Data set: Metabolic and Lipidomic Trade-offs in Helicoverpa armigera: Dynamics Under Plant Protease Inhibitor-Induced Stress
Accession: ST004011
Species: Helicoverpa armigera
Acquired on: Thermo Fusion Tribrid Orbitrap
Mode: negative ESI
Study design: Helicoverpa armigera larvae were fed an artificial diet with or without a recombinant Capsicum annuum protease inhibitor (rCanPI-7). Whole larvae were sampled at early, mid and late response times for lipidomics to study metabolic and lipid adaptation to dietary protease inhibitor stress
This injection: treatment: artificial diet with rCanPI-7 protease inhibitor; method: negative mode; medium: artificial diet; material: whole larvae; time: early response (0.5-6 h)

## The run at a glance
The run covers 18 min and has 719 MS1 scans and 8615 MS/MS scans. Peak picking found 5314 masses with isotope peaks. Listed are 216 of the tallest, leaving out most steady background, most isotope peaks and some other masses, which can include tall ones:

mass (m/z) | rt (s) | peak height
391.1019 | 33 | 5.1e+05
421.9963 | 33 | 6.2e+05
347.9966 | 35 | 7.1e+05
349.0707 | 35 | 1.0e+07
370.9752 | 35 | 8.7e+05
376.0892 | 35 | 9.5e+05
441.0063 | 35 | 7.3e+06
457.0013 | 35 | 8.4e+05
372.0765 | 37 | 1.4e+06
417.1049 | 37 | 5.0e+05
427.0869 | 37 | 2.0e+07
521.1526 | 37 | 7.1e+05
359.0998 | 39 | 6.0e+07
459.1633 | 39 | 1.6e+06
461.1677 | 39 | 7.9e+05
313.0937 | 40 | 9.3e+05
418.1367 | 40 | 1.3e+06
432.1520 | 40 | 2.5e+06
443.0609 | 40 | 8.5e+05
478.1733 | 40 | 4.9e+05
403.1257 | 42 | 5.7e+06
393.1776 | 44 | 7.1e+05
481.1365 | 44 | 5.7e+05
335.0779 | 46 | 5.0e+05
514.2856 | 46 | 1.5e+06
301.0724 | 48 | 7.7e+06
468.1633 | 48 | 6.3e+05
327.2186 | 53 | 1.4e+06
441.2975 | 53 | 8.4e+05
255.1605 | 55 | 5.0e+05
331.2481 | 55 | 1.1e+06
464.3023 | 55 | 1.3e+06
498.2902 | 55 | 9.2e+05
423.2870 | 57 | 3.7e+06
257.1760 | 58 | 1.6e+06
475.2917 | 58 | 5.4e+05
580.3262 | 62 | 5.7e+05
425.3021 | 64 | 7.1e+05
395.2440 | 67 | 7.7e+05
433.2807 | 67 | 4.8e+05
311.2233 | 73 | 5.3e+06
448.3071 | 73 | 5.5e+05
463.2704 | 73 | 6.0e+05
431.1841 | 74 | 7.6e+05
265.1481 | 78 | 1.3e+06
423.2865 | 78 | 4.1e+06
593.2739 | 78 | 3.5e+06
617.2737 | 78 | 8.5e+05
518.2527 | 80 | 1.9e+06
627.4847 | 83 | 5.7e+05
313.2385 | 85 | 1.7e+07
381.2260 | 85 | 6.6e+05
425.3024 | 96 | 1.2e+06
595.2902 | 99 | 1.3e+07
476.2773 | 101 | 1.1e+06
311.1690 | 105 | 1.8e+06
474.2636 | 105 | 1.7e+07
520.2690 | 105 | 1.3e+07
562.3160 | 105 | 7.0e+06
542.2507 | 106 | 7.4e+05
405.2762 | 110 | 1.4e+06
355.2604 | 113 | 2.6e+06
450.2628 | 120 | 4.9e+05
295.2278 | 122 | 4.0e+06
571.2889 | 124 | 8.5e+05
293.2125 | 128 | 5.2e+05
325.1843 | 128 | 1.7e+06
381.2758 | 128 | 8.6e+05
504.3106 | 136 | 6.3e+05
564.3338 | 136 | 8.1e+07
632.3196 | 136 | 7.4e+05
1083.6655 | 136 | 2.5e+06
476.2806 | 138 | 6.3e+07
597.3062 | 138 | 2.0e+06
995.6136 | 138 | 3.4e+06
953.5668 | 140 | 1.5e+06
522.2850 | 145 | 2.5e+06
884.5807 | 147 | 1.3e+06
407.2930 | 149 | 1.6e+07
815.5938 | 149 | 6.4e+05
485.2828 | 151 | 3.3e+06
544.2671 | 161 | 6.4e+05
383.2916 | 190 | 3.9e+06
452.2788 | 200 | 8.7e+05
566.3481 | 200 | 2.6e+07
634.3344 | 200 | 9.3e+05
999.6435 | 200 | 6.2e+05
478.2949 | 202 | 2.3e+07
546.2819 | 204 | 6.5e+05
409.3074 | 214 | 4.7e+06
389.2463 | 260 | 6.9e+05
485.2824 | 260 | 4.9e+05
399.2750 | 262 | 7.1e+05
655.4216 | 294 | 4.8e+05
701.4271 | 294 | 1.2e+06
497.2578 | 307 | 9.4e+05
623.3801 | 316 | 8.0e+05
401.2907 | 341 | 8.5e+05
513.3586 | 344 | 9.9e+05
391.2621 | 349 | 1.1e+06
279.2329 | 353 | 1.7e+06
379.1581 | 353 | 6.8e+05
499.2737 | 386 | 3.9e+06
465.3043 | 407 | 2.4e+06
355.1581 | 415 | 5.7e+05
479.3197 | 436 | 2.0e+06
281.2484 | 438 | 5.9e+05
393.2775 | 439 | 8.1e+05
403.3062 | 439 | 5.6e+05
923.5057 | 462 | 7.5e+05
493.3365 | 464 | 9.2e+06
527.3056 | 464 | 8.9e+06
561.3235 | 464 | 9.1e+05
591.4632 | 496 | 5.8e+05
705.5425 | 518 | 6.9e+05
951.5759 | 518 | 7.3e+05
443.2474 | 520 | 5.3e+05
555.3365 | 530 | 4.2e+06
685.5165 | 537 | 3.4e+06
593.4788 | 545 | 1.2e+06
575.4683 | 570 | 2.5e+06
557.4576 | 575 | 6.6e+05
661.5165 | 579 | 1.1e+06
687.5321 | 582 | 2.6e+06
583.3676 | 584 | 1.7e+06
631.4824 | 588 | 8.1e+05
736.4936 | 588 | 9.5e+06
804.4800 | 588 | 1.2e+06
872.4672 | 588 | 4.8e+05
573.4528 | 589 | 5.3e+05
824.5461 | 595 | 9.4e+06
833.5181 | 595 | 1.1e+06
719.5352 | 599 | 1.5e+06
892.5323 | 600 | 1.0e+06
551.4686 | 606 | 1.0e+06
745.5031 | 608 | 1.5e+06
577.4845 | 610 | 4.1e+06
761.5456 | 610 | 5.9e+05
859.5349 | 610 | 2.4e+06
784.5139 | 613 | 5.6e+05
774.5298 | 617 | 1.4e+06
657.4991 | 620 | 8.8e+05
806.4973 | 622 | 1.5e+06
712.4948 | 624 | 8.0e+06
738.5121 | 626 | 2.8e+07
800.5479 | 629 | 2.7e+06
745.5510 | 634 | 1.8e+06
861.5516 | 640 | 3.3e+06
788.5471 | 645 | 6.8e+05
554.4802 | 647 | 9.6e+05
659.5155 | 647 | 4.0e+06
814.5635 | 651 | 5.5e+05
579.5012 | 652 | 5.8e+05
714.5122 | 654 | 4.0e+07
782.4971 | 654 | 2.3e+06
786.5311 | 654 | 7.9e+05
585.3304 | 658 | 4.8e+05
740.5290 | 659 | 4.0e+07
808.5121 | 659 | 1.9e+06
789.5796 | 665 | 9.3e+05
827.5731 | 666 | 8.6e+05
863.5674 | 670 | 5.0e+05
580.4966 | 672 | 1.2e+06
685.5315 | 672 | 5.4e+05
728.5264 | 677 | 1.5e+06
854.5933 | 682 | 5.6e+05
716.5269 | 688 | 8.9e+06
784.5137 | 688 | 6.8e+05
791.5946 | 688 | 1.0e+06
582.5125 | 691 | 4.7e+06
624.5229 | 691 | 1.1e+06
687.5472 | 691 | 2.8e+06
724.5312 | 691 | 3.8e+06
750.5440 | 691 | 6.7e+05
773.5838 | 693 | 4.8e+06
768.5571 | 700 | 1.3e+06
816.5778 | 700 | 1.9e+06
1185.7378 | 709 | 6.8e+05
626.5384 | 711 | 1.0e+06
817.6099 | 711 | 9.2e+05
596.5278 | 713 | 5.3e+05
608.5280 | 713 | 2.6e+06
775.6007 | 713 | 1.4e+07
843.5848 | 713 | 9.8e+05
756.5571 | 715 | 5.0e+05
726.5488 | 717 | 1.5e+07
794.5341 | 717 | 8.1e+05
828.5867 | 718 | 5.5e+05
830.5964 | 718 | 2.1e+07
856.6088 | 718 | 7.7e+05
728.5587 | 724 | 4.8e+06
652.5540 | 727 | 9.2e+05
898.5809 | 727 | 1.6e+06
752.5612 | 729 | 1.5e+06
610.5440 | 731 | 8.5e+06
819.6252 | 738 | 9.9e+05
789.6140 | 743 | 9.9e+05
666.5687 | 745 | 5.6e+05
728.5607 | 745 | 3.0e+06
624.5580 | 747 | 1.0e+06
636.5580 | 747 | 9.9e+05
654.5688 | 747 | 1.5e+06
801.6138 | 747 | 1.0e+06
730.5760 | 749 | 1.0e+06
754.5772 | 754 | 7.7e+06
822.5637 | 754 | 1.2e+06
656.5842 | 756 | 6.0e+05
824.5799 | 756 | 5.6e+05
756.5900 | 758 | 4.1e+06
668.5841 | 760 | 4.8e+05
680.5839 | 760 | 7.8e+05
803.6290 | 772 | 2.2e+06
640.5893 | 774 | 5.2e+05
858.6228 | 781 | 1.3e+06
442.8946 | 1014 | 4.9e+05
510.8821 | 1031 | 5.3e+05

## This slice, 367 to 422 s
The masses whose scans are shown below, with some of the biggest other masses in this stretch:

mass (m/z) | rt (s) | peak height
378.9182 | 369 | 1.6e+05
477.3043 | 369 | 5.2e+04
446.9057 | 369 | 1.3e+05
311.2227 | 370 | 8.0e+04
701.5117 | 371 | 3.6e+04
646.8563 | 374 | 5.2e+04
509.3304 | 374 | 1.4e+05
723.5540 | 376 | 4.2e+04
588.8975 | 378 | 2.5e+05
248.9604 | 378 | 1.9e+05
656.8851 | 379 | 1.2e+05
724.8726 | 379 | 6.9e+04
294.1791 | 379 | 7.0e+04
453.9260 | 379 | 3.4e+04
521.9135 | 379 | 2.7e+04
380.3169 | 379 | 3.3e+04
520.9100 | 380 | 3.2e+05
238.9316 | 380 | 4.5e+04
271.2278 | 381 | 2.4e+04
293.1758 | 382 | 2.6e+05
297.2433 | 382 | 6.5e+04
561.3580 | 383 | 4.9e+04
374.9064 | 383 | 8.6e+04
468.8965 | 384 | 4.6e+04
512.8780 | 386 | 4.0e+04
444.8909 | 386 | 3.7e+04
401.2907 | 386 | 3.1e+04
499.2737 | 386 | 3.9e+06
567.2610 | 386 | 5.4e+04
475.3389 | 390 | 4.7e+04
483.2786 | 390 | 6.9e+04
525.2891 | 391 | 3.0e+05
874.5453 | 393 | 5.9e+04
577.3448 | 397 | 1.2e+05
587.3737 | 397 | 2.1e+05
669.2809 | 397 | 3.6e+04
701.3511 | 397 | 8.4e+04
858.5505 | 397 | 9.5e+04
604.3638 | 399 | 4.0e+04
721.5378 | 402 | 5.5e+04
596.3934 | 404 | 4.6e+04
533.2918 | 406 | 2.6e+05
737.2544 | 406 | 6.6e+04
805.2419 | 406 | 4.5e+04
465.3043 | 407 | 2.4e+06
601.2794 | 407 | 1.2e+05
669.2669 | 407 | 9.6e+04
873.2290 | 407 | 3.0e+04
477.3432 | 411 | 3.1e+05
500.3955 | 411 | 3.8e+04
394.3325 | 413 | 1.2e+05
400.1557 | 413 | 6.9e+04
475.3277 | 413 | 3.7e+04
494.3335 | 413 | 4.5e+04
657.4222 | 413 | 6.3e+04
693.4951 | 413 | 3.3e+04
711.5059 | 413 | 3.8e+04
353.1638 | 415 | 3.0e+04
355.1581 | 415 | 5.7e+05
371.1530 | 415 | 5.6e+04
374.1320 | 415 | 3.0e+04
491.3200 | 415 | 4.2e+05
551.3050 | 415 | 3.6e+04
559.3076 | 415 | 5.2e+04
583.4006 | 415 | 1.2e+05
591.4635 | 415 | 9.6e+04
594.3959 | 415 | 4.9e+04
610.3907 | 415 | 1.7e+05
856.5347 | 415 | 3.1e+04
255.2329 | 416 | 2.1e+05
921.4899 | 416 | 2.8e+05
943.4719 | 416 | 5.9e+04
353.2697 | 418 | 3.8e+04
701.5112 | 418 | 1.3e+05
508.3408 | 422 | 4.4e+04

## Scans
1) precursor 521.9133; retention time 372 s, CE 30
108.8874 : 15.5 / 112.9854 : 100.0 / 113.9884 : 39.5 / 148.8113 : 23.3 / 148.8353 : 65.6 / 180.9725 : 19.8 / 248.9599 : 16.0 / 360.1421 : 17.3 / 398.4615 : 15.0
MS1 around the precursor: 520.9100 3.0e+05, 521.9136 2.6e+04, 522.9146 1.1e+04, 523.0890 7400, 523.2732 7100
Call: Reads as inorganic or metal-containing ion. Estimated probability 0.80.

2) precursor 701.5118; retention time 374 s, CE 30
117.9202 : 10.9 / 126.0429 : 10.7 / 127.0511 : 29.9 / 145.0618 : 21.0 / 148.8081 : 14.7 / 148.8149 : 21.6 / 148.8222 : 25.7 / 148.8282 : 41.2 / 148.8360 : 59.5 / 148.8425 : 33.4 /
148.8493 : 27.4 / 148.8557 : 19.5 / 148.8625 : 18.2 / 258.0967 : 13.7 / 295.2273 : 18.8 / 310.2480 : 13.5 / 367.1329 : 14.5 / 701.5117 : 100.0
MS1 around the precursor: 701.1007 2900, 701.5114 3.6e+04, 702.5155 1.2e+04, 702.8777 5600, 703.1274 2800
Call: Unassigned.

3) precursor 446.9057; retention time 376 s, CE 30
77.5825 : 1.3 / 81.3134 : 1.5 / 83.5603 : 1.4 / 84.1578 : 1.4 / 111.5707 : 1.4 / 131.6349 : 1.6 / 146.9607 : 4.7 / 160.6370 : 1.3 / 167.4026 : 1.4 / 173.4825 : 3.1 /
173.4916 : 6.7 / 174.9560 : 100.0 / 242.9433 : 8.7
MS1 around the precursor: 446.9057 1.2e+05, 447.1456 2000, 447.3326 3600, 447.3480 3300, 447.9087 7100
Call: Reads as inorganic or metal-containing ion. A better scan would help confirm this. Estimated probability 0.78.

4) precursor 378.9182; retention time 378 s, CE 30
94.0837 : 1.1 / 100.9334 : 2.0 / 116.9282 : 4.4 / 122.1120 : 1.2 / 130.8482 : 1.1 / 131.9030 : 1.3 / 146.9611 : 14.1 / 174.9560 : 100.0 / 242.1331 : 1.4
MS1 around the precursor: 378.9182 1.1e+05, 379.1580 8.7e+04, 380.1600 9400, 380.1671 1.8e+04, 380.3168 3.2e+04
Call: Candidate ion formulas, none certain: C7H9BrClN2O9-, score 0.68. If C7H9BrClN2O9-: peaks explained: 174.9560 C4ClN2O4-, 146.9611 C3ClN2O3-.

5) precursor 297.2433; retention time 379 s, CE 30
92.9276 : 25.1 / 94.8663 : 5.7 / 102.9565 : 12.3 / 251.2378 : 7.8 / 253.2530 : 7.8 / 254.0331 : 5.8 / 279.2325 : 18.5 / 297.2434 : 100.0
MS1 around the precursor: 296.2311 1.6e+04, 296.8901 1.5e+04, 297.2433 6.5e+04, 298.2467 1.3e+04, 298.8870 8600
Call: Ion formula probably C18H33O3-.

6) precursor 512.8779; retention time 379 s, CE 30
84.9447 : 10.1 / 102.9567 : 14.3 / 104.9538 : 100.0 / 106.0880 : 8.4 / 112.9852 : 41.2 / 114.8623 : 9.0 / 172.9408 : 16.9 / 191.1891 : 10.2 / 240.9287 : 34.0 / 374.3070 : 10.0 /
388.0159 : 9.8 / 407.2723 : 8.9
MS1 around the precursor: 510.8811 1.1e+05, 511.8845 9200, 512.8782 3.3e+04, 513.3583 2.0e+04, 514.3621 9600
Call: Reads as inorganic or metal-containing ion. Estimated probability 0.80.

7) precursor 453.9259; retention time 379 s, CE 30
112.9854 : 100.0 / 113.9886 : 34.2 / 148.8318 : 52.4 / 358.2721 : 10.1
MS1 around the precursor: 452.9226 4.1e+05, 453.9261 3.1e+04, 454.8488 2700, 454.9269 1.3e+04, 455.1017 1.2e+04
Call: Reads as inorganic or metal-containing ion. Estimated probability 0.80.

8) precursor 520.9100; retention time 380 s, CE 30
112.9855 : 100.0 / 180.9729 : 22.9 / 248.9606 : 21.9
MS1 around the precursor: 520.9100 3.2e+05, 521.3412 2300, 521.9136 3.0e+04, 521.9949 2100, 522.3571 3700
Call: Reads as inorganic or metal-containing ion. Estimated probability 0.80.

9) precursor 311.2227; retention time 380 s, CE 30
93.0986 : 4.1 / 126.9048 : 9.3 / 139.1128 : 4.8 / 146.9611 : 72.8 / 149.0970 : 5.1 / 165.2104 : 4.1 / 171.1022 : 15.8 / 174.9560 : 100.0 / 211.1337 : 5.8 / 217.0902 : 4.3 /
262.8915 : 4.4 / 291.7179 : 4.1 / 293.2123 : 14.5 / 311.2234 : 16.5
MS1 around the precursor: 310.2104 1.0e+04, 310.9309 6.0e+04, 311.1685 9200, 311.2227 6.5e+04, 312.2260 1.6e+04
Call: Ion formula probably C18H31O4-. Much of the strong signal is not assigned to this ion. The spectrum may be mixed.

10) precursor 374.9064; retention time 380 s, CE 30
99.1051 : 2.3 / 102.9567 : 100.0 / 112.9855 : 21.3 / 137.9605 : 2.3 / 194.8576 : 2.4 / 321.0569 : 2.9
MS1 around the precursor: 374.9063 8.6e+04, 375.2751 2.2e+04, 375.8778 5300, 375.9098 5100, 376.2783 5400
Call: Reads as inorganic or metal-containing ion. Estimated probability 0.65.

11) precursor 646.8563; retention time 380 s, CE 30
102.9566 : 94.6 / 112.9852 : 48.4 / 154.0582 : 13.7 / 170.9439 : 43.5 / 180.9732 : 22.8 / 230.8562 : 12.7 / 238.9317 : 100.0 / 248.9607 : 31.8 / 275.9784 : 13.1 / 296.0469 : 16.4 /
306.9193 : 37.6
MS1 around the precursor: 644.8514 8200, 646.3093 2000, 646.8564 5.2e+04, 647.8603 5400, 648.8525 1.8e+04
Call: Reads as inorganic or metal-containing ion. Estimated probability 0.80.

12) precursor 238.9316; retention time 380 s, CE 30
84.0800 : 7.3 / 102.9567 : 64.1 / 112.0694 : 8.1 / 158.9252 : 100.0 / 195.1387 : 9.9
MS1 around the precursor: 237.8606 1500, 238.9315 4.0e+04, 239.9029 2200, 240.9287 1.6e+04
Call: Reads as inorganic or metal-containing ion. A better scan would help confirm this. Estimated probability 0.78.

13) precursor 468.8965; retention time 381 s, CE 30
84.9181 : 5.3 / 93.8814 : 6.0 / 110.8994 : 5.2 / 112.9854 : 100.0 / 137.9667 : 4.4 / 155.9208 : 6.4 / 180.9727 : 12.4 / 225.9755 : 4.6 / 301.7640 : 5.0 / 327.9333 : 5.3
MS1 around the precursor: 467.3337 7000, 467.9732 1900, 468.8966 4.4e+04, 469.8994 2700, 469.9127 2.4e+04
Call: Reads as inorganic or metal-containing ion. Estimated probability 0.65.

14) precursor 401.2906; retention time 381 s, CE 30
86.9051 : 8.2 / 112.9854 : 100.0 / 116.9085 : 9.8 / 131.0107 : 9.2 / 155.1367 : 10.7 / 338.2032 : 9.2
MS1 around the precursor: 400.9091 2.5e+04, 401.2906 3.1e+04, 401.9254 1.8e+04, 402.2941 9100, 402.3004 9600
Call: Ion formula probably C22H41O6-. A better scan would help confirm this. Much of the strong signal is not assigned to this ion.

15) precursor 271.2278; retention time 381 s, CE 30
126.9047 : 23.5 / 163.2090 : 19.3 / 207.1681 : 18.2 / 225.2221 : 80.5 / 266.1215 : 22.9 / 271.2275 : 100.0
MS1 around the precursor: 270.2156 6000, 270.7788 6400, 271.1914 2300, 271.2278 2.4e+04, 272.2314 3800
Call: The ion is C16H31O3-.

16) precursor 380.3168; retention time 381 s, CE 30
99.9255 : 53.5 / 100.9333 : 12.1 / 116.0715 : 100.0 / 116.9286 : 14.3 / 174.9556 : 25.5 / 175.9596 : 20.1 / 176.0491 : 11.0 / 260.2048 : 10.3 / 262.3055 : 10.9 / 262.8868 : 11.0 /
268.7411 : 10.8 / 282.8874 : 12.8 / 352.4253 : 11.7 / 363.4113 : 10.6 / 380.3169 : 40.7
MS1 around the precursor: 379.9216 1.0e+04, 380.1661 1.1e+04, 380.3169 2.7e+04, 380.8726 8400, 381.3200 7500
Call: Ion formula probably C23H42NO3-. A better scan would help confirm this. Much of the strong signal is not assigned to this ion. The spectrum may be mixed.

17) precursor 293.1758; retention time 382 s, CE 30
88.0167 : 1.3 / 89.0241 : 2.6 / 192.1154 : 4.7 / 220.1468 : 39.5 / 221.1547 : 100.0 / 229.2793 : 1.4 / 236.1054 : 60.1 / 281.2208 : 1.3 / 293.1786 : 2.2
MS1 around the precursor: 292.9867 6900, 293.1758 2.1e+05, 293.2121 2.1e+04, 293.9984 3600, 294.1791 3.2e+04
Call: Candidate ion formulas, none certain: C17H25O4-, score 0.89. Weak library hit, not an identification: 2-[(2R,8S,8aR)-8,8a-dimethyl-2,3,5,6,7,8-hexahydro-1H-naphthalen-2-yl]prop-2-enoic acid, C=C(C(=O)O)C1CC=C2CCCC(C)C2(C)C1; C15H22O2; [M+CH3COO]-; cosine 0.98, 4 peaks.

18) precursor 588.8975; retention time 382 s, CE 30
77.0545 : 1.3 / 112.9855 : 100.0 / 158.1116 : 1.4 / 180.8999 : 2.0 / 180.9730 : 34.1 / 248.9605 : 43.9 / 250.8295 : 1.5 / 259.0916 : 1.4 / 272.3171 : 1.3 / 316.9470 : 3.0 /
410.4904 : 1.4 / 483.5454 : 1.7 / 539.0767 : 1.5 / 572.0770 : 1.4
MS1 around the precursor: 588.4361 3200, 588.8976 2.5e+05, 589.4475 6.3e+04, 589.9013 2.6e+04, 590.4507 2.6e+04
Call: Reads as inorganic or metal-containing ion. Estimated probability 0.80.

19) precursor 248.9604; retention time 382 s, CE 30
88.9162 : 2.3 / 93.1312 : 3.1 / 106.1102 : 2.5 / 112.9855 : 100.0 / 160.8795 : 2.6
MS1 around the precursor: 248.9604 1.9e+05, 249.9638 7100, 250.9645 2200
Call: Reads as inorganic or metal-containing ion. Estimated probability 0.65.

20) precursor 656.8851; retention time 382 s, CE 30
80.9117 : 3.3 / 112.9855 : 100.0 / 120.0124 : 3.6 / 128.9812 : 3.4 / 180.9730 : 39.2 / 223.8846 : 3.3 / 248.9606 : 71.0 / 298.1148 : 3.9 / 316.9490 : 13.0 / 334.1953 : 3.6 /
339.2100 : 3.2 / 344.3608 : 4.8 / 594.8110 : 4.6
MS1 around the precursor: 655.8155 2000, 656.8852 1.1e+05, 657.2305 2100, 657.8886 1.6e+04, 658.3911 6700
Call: Reads as inorganic or metal-containing ion. Estimated probability 0.80.

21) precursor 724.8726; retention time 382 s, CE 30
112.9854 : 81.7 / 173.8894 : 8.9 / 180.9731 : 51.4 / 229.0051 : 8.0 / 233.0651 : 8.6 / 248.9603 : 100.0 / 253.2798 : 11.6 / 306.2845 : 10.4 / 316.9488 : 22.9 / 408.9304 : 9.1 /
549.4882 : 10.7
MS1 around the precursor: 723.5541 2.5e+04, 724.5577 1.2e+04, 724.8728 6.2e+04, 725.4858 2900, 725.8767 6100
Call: Reads as salt cluster ion (C11H7O18F6Na8-). Estimated probability 0.87.

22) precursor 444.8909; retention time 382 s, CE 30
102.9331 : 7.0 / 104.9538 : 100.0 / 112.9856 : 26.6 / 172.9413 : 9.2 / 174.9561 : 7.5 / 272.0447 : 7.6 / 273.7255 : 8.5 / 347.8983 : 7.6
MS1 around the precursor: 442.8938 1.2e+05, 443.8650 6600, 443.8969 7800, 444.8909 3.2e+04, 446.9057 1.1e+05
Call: Reads as inorganic or metal-containing ion. Estimated probability 0.80.

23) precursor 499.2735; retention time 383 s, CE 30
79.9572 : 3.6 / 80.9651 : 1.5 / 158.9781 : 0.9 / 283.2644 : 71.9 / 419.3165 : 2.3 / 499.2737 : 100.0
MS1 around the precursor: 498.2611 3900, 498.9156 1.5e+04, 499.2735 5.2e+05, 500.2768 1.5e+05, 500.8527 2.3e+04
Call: Ion formula probably C26H43O7S-. Estimated probability 0.51.
Peak formulas, by exact mass: m/z 499.2737 precursor; m/z 283.2644 C18H35O2-

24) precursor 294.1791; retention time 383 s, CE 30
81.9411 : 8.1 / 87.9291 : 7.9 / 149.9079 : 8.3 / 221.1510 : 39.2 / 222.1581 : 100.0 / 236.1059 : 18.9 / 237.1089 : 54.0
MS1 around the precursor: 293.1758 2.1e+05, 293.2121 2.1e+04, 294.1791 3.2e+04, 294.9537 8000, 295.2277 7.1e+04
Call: The ion is C17H25O4-. What was isolated is the M+1 isotope of that ion.

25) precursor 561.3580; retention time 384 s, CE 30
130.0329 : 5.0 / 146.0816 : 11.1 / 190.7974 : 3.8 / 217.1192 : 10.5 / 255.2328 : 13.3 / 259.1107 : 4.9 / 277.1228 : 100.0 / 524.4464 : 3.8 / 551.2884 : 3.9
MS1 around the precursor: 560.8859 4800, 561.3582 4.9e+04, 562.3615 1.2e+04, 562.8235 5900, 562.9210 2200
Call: The ion is C28H53N2O7S-. Estimated probability 0.91.
Peak formulas, by exact mass: m/z 259.1107 C11H19N2O3S-; m/z 255.2328 C16H31O2-; m/z 217.1192 C9H17N2O4-; m/z 146.0816 C6H12NO3-; m/z 130.0329 C5H8NOS-

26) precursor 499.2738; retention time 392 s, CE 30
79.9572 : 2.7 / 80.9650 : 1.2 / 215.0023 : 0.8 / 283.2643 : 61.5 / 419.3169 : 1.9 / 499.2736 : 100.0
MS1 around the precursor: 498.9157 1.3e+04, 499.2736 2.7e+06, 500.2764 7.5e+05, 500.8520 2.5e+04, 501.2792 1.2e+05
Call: Ion formula probably C26H43O7S-. Estimated probability 0.51.
Peak formulas, by exact mass: m/z 499.2736 precursor; m/z 283.2643 C18H35O2-

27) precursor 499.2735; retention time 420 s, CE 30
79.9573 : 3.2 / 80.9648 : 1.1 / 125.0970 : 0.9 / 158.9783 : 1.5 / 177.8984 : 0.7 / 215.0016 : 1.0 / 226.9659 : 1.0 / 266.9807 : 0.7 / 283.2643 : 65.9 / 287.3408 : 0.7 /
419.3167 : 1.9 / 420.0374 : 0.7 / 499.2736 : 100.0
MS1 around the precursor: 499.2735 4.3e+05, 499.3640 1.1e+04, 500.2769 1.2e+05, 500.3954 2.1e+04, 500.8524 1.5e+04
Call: Ion formula probably C26H43O7S-. Estimated probability 0.51.
Peak formulas, by exact mass: m/z 499.2736 precursor; m/z 283.2643 C18H35O2-

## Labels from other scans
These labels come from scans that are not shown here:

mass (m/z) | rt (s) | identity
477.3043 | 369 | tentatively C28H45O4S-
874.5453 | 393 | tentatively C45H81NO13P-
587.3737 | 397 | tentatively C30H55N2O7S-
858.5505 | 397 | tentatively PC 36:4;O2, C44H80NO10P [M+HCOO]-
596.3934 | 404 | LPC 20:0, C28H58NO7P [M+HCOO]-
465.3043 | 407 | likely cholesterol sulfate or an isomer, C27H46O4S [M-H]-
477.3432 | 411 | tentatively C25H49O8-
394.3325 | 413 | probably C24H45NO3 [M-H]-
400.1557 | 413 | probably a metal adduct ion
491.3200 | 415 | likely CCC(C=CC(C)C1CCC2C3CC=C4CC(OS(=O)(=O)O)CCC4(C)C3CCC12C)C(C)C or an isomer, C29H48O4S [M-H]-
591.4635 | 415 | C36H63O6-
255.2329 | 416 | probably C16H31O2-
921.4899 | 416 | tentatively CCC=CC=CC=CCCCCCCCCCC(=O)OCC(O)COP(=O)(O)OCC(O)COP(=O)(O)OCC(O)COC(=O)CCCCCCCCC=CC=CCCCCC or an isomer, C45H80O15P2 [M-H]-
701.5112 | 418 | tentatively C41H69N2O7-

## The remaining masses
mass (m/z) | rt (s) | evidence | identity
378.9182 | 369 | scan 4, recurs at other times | unknown (perhaps background, or a peak's tail)
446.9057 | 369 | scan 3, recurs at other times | probably an inorganic or metal-containing ion (perhaps background, or a peak's tail)
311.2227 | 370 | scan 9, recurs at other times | tentatively C18H31O4- (the spectrum may be mixed) (perhaps background, or a peak's tail)
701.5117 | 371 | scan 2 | unknown
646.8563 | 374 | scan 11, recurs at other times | probably an inorganic or metal-containing ion (perhaps background, or a peak's tail)
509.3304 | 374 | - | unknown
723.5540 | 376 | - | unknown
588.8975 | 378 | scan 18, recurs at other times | probably an inorganic or metal-containing ion (perhaps background, or a peak's tail)
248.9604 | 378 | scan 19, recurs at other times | probably an inorganic or metal-containing ion (perhaps background, or a peak's tail)
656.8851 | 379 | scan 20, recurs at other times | probably an inorganic or metal-containing ion (perhaps background, or a peak's tail)
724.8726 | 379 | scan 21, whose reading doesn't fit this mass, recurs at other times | unknown (perhaps background, or a peak's tail)
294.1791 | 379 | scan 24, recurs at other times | perhaps an isotope peak of C17H25O4- (perhaps background, or a peak's tail)
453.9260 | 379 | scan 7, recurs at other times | probably an inorganic or metal-containing ion (perhaps background, or a peak's tail)
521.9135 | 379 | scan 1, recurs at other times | probably an inorganic or metal-containing ion (perhaps background, or a peak's tail)
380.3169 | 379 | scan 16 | tentatively C23H42NO3- (the spectrum may be mixed)
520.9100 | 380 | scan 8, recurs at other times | probably an inorganic or metal-containing ion (perhaps background, or a peak's tail)
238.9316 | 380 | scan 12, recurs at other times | probably an inorganic or metal-containing ion (perhaps background, or a peak's tail)
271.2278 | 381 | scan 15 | probably C16H31O3-
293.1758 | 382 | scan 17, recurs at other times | unknown (perhaps background, or a peak's tail)
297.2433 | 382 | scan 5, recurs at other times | tentatively C18H33O3- (perhaps background, or a peak's tail)
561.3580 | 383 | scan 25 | C28H53N2O7S-
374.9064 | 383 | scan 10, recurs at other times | probably an inorganic or metal-containing ion (perhaps background, or a peak's tail)
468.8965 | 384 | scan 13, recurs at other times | probably an inorganic or metal-containing ion (perhaps background, or a peak's tail)
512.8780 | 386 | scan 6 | probably an inorganic or metal-containing ion
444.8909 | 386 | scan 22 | probably an inorganic or metal-containing ion
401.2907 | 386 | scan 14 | tentatively C22H41O6- (the spectrum may be mixed)
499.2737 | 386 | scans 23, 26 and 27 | tentatively C26H43O7S-
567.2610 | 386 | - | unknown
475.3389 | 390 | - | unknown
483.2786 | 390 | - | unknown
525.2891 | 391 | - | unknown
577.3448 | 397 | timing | probably [M+Cl]- of the molecule that gives 587.3737 (tentatively C29H54N2O5S)
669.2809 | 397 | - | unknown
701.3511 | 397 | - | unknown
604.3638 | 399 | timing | probably [M+NO3]- of the molecule that gives 587.3737 (tentatively C29H54N2O5S)
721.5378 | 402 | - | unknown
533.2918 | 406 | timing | probably [M-H+HCOONa]- of the molecule that gives 465.3043 (likely cholesterol sulfate or an isomer)
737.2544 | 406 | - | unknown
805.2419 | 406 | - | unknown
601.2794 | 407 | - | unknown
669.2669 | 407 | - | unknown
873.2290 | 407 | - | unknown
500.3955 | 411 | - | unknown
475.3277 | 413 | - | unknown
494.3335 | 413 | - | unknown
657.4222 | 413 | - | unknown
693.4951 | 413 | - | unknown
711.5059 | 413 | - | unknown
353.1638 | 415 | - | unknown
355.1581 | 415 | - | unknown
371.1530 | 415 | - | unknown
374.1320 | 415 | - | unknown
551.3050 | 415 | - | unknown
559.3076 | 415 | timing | probably [M-H+HCOONa]- of the molecule that gives 491.3200 (C29H48O4S)
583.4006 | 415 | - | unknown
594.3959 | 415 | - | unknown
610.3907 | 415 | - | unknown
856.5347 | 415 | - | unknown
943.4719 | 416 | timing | probably [M+Na-2H]- of the molecule that gives 921.4899 (C45H80O15P2)
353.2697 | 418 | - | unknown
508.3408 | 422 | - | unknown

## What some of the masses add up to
- At 397 s, 3 masses probably come from one molecule, C29H54N2O5S: 587.3737 [M+HCOO]-, 577.3448 [M+Cl]- and 604.3638 [M+NO3]-.
- At 407 s, 2 masses probably come from one molecule, likely cholesterol sulfate or an isomer (C27H46O4S): 465.3043 [M-H]- and 533.2918 [M-H+HCOONa]-.
- At 415 s, 2 masses probably come from one molecule, likely CCC(C=CC(C)C1CCC2C3CC=C4CC(OS(=O)(=O)O)CCC4(C)C3CCC12C)C(C)C or an isomer (C29H48O4S): 491.3200 [M-H]- and 559.3076 [M-H+HCOONa]-.
- At 416 s, 2 masses probably come from one molecule, tentatively CCC=CC=CC=CCCCCCCCCCC(=O)OCC(O)COP(=O)(O)OCC(O)COP(=O)(O)OCC(O)COC(=O)CCCCCCCCC=CC=CCCCCC or an isomer (C45H80O15P2): 921.4899 [M-H]- and 943.4719 [M+Na-2H]-.